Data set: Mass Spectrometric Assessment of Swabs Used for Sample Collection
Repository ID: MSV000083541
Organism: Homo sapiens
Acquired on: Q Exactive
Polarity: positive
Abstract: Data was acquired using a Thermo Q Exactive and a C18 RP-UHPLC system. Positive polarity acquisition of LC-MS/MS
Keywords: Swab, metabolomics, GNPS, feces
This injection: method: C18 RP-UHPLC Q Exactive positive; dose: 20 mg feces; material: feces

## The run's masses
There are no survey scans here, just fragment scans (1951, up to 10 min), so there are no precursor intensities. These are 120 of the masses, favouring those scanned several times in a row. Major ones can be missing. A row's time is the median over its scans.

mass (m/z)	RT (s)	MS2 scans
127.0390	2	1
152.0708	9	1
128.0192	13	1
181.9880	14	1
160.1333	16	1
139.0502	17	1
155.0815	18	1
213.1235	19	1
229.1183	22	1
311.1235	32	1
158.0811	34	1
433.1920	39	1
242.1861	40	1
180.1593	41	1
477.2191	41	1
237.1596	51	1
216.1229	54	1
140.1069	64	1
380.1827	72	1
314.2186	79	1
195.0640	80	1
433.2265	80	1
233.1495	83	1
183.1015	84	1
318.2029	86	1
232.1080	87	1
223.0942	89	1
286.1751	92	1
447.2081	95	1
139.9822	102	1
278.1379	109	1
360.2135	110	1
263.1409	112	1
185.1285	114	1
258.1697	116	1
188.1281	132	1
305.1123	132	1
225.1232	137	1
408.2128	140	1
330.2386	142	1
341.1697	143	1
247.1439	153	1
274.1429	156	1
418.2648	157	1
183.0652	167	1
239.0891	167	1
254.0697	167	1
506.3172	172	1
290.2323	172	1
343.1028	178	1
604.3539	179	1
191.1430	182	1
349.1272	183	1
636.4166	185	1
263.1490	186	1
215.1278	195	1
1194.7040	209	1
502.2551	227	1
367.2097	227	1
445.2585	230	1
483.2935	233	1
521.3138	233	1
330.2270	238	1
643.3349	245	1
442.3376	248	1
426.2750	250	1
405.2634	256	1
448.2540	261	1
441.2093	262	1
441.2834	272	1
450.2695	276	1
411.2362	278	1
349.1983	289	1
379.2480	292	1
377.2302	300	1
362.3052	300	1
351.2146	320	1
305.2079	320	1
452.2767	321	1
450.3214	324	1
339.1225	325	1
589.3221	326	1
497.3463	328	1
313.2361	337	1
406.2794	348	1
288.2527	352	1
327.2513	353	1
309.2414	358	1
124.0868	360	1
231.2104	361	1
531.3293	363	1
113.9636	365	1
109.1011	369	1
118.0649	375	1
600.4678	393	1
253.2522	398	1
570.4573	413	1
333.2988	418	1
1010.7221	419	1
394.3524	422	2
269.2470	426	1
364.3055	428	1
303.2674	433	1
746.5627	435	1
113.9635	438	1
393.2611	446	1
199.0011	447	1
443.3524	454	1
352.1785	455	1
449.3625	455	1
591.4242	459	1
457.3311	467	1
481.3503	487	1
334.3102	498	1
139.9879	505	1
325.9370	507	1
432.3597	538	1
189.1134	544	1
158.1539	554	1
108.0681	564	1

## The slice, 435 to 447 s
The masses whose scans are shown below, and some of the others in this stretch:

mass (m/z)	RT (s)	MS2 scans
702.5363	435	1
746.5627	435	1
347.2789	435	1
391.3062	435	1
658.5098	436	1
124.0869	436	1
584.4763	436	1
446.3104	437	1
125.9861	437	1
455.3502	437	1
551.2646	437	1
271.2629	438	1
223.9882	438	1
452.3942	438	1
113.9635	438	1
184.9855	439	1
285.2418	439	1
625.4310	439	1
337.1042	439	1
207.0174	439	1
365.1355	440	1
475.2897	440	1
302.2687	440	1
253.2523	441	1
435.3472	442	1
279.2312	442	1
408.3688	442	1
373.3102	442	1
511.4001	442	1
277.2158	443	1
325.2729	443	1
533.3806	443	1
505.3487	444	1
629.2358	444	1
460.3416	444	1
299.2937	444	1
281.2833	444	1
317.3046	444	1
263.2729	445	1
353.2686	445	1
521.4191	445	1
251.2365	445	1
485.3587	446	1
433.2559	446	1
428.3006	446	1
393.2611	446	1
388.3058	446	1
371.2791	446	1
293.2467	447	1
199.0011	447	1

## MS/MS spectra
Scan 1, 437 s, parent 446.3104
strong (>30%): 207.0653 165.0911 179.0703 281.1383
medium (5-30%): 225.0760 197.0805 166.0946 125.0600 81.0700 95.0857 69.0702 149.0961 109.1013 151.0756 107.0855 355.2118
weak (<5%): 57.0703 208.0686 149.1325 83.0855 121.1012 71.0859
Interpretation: C23H44NO7+; most likely C23H40O7 as [M+NH4]+. No structure assigned.
Peak formulas, by exact mass: 57.0703 = C4H9+; 69.0702 = C5H9+; 81.0700 = C6H9+; 83.0855 = C6H11+; 95.0857 = C7H11+; 107.0855 = C8H11+; 109.1013 = C8H13+; 125.0600 = C7H9O2+; 149.0961 = C10H13O+; 149.1325 = C11H17+; 151.0756 = C9H11O2+; 165.0911 = C10H13O2+; 179.0703 = C10H11O3+; 197.0805 = C10H13O4+; 207.0653 = C11H11O4+; 225.0760 = C11H13O5+

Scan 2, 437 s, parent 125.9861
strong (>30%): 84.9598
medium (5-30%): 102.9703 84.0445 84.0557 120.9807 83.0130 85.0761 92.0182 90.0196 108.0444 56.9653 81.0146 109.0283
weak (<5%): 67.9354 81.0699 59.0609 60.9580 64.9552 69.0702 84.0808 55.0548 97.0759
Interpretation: Likely calcium adduct ion: CaC3H4NO2+.

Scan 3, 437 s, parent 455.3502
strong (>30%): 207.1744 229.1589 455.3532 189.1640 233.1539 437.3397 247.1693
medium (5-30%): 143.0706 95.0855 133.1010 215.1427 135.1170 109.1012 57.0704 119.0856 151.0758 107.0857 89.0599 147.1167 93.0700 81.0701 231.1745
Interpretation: The ion is C30H47O3+. Likely class: Prenol lipids.
Peak formulas, by exact mass: 57.0704 = C4H9+; 81.0701 = C6H9+; 93.0700 = C7H9+; 95.0855 = C7H11+; 107.0857 = C8H11+; 109.1012 = C8H13+; 119.0856 = C9H11+; 133.1010 = C10H13+; 135.1170 = C10H15+; 143.0706 = C7H11O3+; 147.1167 = C11H15+; 151.0758 = C9H11O2+; 189.1640 = C14H21+; 207.1744 = C14H23O+; 215.1427 = C15H19O+; 229.1589 = C16H21O+; 231.1745 = C16H23O+; 233.1539 = C15H21O2+; 247.1693 = C16H23O2+; 437.3397 = C30H45O2+; 455.3532 = precursor

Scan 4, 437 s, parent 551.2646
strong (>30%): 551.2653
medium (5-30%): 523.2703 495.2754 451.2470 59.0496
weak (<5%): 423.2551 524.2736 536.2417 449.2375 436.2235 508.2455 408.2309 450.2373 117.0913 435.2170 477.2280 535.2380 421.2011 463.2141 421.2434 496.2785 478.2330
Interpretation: Mass differences fit CO to 523.2703. By mass alone: 117.0913 C6H13O2+, 59.0496 C3H7O+.

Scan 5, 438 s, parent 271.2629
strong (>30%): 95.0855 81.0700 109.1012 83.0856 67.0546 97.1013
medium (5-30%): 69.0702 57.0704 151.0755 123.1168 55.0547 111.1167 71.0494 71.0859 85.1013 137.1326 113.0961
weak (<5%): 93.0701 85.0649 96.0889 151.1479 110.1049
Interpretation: C17H35O2+; most likely C17H34O2 as [M+H]+. No structure assigned. Likely class: Fatty Acyls.
Peak formulas, by exact mass: 55.0547 = C4H7+; 57.0704 = C4H9+; 67.0546 = C5H7+; 69.0702 = C5H9+; 71.0494 = C4H7O+; 71.0859 = C5H11+; 81.0700 = C6H9+; 83.0856 = C6H11+; 85.1013 = C6H13+; 93.0701 = C7H9+; 95.0855 = C7H11+; 97.1013 = C7H13+; 109.1012 = C8H13+; 111.1167 = C8H15+; 113.0961 = C7H13O+; 123.1168 = C9H15+; 137.1326 = C10H17+

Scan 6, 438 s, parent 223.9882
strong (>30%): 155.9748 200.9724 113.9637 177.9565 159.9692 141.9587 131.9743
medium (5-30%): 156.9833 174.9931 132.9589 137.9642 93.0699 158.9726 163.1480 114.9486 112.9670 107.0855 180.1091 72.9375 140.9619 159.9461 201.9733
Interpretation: Likely inorganic or metal-containing ion.

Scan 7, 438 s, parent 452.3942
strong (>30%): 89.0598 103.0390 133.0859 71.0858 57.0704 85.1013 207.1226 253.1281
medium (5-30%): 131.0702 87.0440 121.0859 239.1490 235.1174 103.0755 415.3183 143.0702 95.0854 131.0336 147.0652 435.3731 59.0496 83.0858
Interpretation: C24H54NO6+; most likely C24H50O6 as [M+NH4]+. No structure assigned.
Candidates for C24H50O6 [M+NH4]+, with the chance of each: CCCCCCCCCCCCCCOCCOCCOCCOCCOCCO: 0.49; other: 0.51
Peak formulas, by exact mass: 57.0704 = C4H9+; 59.0496 = C3H7O+; 71.0858 = C5H11+; 83.0858 = C6H11+; 85.1013 = C6H13+; 87.0440 = C4H7O2+; 95.0854 = C7H11+; 103.0390 = C4H7O3+; 103.0755 = C5H11O2+; 121.0859 = C5H13O3+; 131.0336 = C5H7O4+; 131.0702 = C6H11O3+; 143.0702 = C7H11O3+; 147.0652 = C6H11O4+; 207.1226 = C9H19O5+; 239.1490 = C10H23O6+

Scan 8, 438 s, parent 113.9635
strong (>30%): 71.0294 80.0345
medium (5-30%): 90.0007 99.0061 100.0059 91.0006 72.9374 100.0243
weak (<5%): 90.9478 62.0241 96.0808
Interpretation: Likely iron adduct ion: FeC2H4NO+. A better scan would help confirm this.

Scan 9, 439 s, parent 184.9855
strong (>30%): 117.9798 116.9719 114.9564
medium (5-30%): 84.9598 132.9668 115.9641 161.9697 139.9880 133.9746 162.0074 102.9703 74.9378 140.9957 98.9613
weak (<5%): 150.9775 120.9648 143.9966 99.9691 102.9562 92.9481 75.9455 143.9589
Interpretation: Likely inorganic or metal-containing ion.

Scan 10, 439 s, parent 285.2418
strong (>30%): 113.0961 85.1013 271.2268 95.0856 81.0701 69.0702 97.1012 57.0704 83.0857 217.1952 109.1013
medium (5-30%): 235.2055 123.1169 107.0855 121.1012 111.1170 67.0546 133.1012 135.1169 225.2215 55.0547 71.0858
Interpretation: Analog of FA 18:2;O; mass difference -12.0000, -C. That gives C17H32O3 ([M+H]+). Treat the relationship as a lead only.
Peak formulas, by exact mass: 55.0547 = C4H7+; 57.0704 = C4H9+; 67.0546 = C5H7+; 69.0702 = C5H9+; 71.0858 = C5H11+; 81.0701 = C6H9+; 83.0857 = C6H11+; 85.1013 = C6H13+; 95.0856 = C7H11+; 97.1012 = C7H13+; 107.0855 = C8H11+; 109.1013 = C8H13+; 111.1170 = C8H15+; 113.0961 = C7H13O+; 121.1012 = C9H13+; 123.1169 = C9H15+; 133.1012 = C10H13+; 135.1169 = C10H15+

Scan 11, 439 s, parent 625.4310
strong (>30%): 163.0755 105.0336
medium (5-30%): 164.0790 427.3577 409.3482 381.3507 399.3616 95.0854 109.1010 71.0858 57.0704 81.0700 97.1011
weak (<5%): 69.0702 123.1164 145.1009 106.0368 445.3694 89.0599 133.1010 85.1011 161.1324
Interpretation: By mass alone: 109.1010 C8H13+, 97.1011 C7H13+, 95.0854 C7H11+, 81.0700 C6H9+, 71.0858 C5H11+, 57.0704 C4H9+.

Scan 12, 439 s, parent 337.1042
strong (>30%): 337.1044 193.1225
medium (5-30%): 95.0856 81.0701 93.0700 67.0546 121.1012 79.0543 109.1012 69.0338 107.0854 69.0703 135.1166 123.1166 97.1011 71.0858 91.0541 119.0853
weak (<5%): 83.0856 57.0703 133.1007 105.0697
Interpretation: C18H18NaO5+; most likely C18H18O5 as [M+Na]+. No structure assigned. A better scan would help confirm this.
Peak formulas, by exact mass: 57.0703 = C4H9+; 67.0546 = C5H7+; 69.0338 = C4H5O+; 69.0703 = C5H9+; 71.0858 = C5H11+; 79.0543 = C6H7+; 81.0701 = C6H9+; 83.0856 = C6H11+; 91.0541 = C7H7+; 93.0700 = C7H9+; 95.0856 = C7H11+; 97.1011 = C7H13+; 105.0697 = C8H9+; 107.0854 = C8H11+; 109.1012 = C8H13+; 119.0853 = C9H11+; 121.1012 = C9H13+; 133.1007 = C10H13+; 135.1166 = C10H15+; 337.1044 = precursor

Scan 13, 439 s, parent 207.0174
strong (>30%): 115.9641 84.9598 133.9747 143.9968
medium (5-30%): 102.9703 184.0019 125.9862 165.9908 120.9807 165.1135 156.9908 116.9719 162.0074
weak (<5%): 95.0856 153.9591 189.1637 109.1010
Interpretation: Likely inorganic or metal-containing ion.

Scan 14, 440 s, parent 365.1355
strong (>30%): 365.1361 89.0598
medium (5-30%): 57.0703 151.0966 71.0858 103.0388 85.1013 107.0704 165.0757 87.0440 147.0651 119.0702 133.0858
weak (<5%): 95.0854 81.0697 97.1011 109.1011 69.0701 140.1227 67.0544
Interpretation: Ion formula probably C20H22NaO5+.
Peak formulas, by exact mass: 57.0703 = C4H9+; 69.0701 = C5H9+; 71.0858 = C5H11+; 81.0697 = C6H9+; 85.1013 = C6H13+; 87.0440 = C4H7O2+; 95.0854 = C7H11+; 97.1011 = C7H13+; 103.0388 = C4H7O3+; 107.0704 = C4H11O3+; 109.1011 = C8H13+; 119.0702 = C5H11O3+; 147.0651 = C6H11O4+; 151.0966 = C6H15O4+; 165.0757 = C6H13O5+; 365.1361 = precursor

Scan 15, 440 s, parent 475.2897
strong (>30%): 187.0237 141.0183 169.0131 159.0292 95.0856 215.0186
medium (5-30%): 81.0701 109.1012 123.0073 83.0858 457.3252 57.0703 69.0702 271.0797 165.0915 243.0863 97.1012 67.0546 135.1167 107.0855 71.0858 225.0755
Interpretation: C24H43O9+; most likely C24H42O9 as [M+H]+. No structure assigned. Likely class: Carboxylic acids and derivatives.
Peak formulas, by exact mass: 57.0703 = C4H9+; 67.0546 = C5H7+; 69.0702 = C5H9+; 71.0858 = C5H11+; 81.0701 = C6H9+; 83.0858 = C6H11+; 95.0856 = C7H11+; 97.1012 = C7H13+; 107.0855 = C8H11+; 109.1012 = C8H13+; 135.1167 = C10H15+; 141.0183 = C6H5O4+; 159.0292 = C6H7O5+; 165.0915 = C10H13O2+; 169.0131 = C7H5O5+; 187.0237 = C7H7O6+; 215.0186 = C8H7O7+; 225.0755 = C11H13O5+; 243.0863 = C11H15O6+

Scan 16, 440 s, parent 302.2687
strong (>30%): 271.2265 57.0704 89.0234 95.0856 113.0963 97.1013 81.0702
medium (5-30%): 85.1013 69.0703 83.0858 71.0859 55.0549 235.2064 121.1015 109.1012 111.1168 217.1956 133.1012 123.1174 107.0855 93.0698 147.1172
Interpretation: Elutes with scan 10, and the two masses fit one molecule, C17H32O3, as [M+H]+ there and [M+NH4]+ here. That would make the ion C17H36NO3+.
Peak formulas, by exact mass: 55.0549 = C4H7+; 57.0704 = C4H9+; 69.0703 = C5H9+; 71.0859 = C5H11+; 81.0702 = C6H9+; 83.0858 = C6H11+; 85.1013 = C6H13+; 89.0234 = C3H5O3+; 93.0698 = C7H9+; 95.0856 = C7H11+; 97.1013 = C7H13+; 107.0855 = C8H11+; 109.1012 = C8H13+; 111.1168 = C8H15+; 113.0963 = C7H13O+; 121.1015 = C9H13+; 123.1174 = C9H15+; 133.1012 = C10H13+; 147.1172 = C11H15+; 217.1956 = C16H25+; 235.2064 = C16H27O+; 271.2265 = C16H31O3+

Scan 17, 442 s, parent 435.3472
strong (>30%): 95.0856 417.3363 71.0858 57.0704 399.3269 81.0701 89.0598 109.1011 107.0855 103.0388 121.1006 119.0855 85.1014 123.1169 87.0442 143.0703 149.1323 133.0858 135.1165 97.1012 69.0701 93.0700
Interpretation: The ion is C27H47O4+.
Candidates for C27H46O4 [M+H]+, with the chance of each: cholest-7-en-3beta,5alpha,6alpha,9alpha-tetrol, CC(C)CCCC(C)C1CCC2C3=CC(O)C4(O)CC(O)CCC4(C)C3(O)CCC21C: 0.05; CC(C)CCCC(C)C1CCC2C3CC(=O)OC4(O)CC(O)CCC4(C)C3CCC12C (in silico): 0.04; CC(C)CCCC(C)C1CCC2C3OC(=O)CC4C(O)C(O)CCC4(C)C3CCC12C: 0.04; other: 0.87
Peak formulas, by exact mass: 57.0704 = C4H9+; 69.0701 = C5H9+; 71.0858 = C5H11+; 81.0701 = C6H9+; 85.1014 = C6H13+; 87.0442 = C4H7O2+; 93.0700 = C7H9+; 95.0856 = C7H11+; 97.1012 = C7H13+; 103.0388 = C4H7O3+; 107.0855 = C8H11+; 109.1011 = C8H13+; 119.0855 = C9H11+; 121.1006 = C9H13+; 123.1169 = C9H15+; 135.1165 = C10H15+; 143.0703 = C7H11O3+; 149.1323 = C11H17+; 399.3269 = C27H43O2+; 417.3363 = C27H45O3+

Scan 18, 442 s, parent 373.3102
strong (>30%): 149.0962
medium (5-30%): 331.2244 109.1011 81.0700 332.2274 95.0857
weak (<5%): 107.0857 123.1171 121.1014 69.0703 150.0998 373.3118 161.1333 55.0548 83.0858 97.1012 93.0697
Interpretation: Ion formula probably C25H41O2+. A better scan would help confirm this.
Peak formulas, by exact mass: 81.0700 = C6H9+; 95.0857 = C7H11+; 107.0857 = C8H11+; 109.1011 = C8H13+; 149.0962 = C10H13O+; 373.3118 = precursor

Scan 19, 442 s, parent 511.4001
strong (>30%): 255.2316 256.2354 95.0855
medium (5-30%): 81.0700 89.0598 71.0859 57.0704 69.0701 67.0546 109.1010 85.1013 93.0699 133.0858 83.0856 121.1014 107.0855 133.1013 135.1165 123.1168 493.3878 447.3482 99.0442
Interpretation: Ion formula probably C30H55O6+.
Peak formulas, by exact mass: 57.0704 = C4H9+; 67.0546 = C5H7+; 69.0701 = C5H9+; 71.0859 = C5H11+; 81.0700 = C6H9+; 83.0856 = C6H11+; 85.1013 = C6H13+; 93.0699 = C7H9+; 95.0855 = C7H11+; 99.0442 = C5H7O2+; 107.0855 = C8H11+; 109.1010 = C8H13+; 121.1014 = C9H13+; 123.1168 = C9H15+; 133.1013 = C10H13+; 135.1165 = C10H15+; 255.2316 = C16H31O2+; 447.3482 = C28H47O4+; 493.3878 = C30H53O5+

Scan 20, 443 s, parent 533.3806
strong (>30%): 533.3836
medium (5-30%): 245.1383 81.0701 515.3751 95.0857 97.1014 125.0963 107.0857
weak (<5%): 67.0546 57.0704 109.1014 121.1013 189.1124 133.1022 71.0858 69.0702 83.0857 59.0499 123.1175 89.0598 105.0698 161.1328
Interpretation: By mass alone: 161.1328 C12H17+, 125.0963 C8H13O+, 123.1175 C9H15+, 121.1013 C9H13+, 109.1014 C8H13+, 107.0857 C8H11+, 105.0698 C8H9+, 97.1014 C7H13+, 95.0857 C7H11+, 89.0598 C4H9O2+, 83.0857 C6H11+, 81.0701 C6H9+, 71.0858 C5H11+, 69.0702 C5H9+, 67.0546 C5H7+, 59.0499 C3H7O+, 57.0704 C4H9+. Commonly read as 89.0598 (polyethylene glycol unit), though other structures fit.

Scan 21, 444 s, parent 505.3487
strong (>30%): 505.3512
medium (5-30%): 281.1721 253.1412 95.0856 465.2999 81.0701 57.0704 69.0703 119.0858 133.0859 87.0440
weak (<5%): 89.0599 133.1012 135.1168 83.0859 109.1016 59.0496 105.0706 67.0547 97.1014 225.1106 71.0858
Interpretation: Formula candidates: C28H50NaO6+ 0.10. By mass alone: 135.1168 C10H15+, 133.1012 C10H13+, 119.0858 C9H11+, 109.1016 C8H13+, 105.0706 C8H9+, 97.1014 C7H13+, 95.0856 C7H11+, 89.0599 C4H9O2+, 87.0440 C4H7O2+, 83.0859 C6H11+, 81.0701 C6H9+, 71.0858 C5H11+, 69.0703 C5H9+, 67.0547 C5H7+, 59.0496 C3H7O+, 57.0704 C4H9+.

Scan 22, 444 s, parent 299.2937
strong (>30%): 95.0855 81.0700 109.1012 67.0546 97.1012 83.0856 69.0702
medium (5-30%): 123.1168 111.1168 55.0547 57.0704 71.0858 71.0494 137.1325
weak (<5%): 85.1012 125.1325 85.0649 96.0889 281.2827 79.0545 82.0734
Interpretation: C19H39O2+; most likely C19H38O2 as [M+H]+. No structure assigned.
Candidates for C19H38O2 [M+H]+, with the chance of each: nonadec-10-ene-1,2-diol, CCCCCCCCC=CCCCCCCCC(O)CO: 0.07; 10-hydroxynonadecan-2-one, CCCCCCCCCC(O)CCCCCCCC(C)=O: 0.05; other: 0.88
Peak formulas, by exact mass: 55.0547 = C4H7+; 57.0704 = C4H9+; 67.0546 = C5H7+; 69.0702 = C5H9+; 71.0494 = C4H7O+; 71.0858 = C5H11+; 81.0700 = C6H9+; 83.0856 = C6H11+; 85.1012 = C6H13+; 95.0855 = C7H11+; 97.1012 = C7H13+; 109.1012 = C8H13+; 111.1168 = C8H15+; 123.1168 = C9H15+; 137.1325 = C10H17+

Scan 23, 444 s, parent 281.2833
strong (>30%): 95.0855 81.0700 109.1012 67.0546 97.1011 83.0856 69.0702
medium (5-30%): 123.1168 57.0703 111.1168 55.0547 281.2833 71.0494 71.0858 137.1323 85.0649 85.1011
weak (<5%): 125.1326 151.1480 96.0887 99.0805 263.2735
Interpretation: Comes out with scan 22, and together they fit one molecule, C19H38O2, as [M+H]+ there and [M+H-H2O]+ here. The ion is then C19H37O+.
Peak formulas, by exact mass: 55.0547 = C4H7+; 57.0703 = C4H9+; 67.0546 = C5H7+; 69.0702 = C5H9+; 71.0494 = C4H7O+; 71.0858 = C5H11+; 81.0700 = C6H9+; 83.0856 = C6H11+; 85.0649 = C5H9O+; 85.1011 = C6H13+; 95.0855 = C7H11+; 97.1011 = C7H13+; 109.1012 = C8H13+; 111.1168 = C8H15+; 123.1168 = C9H15+; 125.1326 = C9H17+; 137.1323 = C10H17+; 151.1480 = C11H19+; 263.2735 = C19H35+; 281.2833 = precursor

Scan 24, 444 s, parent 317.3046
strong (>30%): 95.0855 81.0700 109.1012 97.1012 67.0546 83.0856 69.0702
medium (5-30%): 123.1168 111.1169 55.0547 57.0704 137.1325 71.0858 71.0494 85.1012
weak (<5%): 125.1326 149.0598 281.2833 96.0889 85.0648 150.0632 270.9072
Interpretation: C19H41O3+; most likely C19H40O3 as [M+H]+. No structure assigned.
Peak formulas, by exact mass: 55.0547 = C4H7+; 57.0704 = C4H9+; 67.0546 = C5H7+; 69.0702 = C5H9+; 71.0494 = C4H7O+; 71.0858 = C5H11+; 81.0700 = C6H9+; 83.0856 = C6H11+; 85.1012 = C6H13+; 95.0855 = C7H11+; 97.1012 = C7H13+; 109.1012 = C8H13+; 111.1169 = C8H15+; 123.1168 = C9H15+; 125.1326 = C9H17+; 137.1325 = C10H17+

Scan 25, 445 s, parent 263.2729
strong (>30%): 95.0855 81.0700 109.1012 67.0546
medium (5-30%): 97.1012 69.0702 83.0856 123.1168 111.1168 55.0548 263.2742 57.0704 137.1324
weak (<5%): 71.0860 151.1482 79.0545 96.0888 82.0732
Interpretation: Elutes with scan 22, and the two masses fit one molecule, C19H38O2, as [M+H]+ there and [M+H-2H2O]+ here. That would make the ion C19H35+.
Peak formulas, by exact mass: 55.0548 = C4H7+; 57.0704 = C4H9+; 67.0546 = C5H7+; 69.0702 = C5H9+; 71.0860 = C5H11+; 81.0700 = C6H9+; 83.0856 = C6H11+; 95.0855 = C7H11+; 97.1012 = C7H13+; 109.1012 = C8H13+; 111.1168 = C8H15+; 123.1168 = C9H15+; 137.1324 = C10H17+; 263.2742 = precursor

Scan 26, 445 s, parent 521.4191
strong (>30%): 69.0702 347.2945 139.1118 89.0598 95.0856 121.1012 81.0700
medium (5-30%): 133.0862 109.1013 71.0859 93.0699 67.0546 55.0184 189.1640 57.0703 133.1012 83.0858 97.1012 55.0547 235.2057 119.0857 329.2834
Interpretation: The ion is C32H57O5+.
Peak formulas, by exact mass: 55.0184 = C3H3O+; 55.0547 = C4H7+; 57.0703 = C4H9+; 67.0546 = C5H7+; 69.0702 = C5H9+; 71.0859 = C5H11+; 81.0700 = C6H9+; 83.0858 = C6H11+; 93.0699 = C7H9+; 95.0856 = C7H11+; 97.1012 = C7H13+; 109.1013 = C8H13+; 119.0857 = C9H11+; 121.1012 = C9H13+; 133.1012 = C10H13+; 139.1118 = C9H15O+; 189.1640 = C14H21+; 235.2057 = C16H27O+; 329.2834 = C23H37O+; 347.2945 = C23H39O2+

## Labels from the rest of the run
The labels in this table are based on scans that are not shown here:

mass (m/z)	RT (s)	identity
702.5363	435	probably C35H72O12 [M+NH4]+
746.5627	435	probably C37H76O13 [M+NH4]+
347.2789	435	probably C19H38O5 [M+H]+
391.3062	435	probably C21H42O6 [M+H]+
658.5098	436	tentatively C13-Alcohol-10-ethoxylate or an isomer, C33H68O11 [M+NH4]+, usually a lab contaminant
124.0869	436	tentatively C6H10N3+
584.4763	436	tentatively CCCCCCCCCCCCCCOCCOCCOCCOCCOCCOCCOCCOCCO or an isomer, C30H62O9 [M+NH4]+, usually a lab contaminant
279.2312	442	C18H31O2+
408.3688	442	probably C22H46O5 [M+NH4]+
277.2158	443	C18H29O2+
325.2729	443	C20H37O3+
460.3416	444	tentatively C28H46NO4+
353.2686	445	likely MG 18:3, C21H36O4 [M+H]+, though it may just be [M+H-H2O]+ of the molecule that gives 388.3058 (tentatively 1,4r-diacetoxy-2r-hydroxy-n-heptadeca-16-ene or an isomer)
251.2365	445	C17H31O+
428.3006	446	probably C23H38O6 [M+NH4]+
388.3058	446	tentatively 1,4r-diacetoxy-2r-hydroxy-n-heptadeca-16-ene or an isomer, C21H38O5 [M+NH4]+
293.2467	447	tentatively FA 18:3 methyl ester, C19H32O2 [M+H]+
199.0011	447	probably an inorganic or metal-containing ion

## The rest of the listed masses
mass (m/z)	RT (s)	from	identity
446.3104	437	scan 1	probably C23H40O7 [M+NH4]+
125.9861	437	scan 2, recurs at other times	probably a calcium adduct ion (perhaps background, or a peak's tail)
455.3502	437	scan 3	C30H47O3+
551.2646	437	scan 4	unknown
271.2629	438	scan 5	probably C17H34O2 [M+H]+
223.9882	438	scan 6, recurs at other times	probably an inorganic or metal-containing ion (perhaps background, or a peak's tail)
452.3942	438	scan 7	probably C24H50O6 [M+NH4]+
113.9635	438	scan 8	probably an iron adduct ion
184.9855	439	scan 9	probably an inorganic or metal-containing ion
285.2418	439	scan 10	probably C17H32O3 [M+H]+
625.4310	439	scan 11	unknown
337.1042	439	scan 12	probably C18H18O5 [M+Na]+
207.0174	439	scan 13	probably an inorganic or metal-containing ion
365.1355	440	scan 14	tentatively C20H22NaO5+
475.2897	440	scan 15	probably C24H42O9 [M+H]+
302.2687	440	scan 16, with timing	probably [M+NH4]+ of the molecule that gives 285.2418 (C17H32O3)
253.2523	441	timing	probably [M+H-H2O]+ of the molecule that gives 271.2629 (C17H34O2)
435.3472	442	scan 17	C27H47O4+
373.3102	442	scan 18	tentatively C25H41O2+
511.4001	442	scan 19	tentatively C30H55O6+
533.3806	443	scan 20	unknown
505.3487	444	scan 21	unknown
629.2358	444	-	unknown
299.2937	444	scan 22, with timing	probably [M+H-H2O]+ of the molecule that gives 317.3046 (C19H40O3)
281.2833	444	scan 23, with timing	probably [M+H-2H2O]+ of the molecule that gives 317.3046 (C19H40O3)
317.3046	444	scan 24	probably C19H40O3 [M+H]+
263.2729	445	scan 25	C19H35+
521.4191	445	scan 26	C32H57O5+
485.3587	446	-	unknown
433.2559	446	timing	probably [M+Na]+ of the molecule that gives 428.3006 (C23H38O6)
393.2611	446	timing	probably [M+Na]+ of the molecule that gives 388.3058 (tentatively 1,4r-diacetoxy-2r-hydroxy-n-heptadeca-16-ene or an isomer)
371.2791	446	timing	probably [M+H]+ of the molecule that gives 388.3058 (tentatively 1,4r-diacetoxy-2r-hydroxy-n-heptadeca-16-ene or an isomer)

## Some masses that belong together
- At 438 s, 2 masses probably come from one molecule, C17H34O2: 271.2629 [M+H]+ and 253.2523 [M+H-H2O]+.
- At 439 s, 2 masses probably come from one molecule, C17H32O3: 285.2418 [M+H]+ and 302.2687 [M+NH4]+.
- At 444 s, 3 masses probably come from one molecule, C19H40O3: 317.3046 [M+H]+, 299.2937 [M+H-H2O]+ and 281.2833 [M+H-2H2O]+.
- At 446 s, 2 masses probably come from one molecule, C23H38O6: 428.3006 [M+NH4]+ and 433.2559 [M+Na]+.
- At 446 s, 3 masses probably come from one molecule, tentatively 1,4r-diacetoxy-2r-hydroxy-n-heptadeca-16-ene or an isomer (C21H38O5): 388.3058 [M+NH4]+, 371.2791 [M+H]+ and 393.2611 [M+Na]+.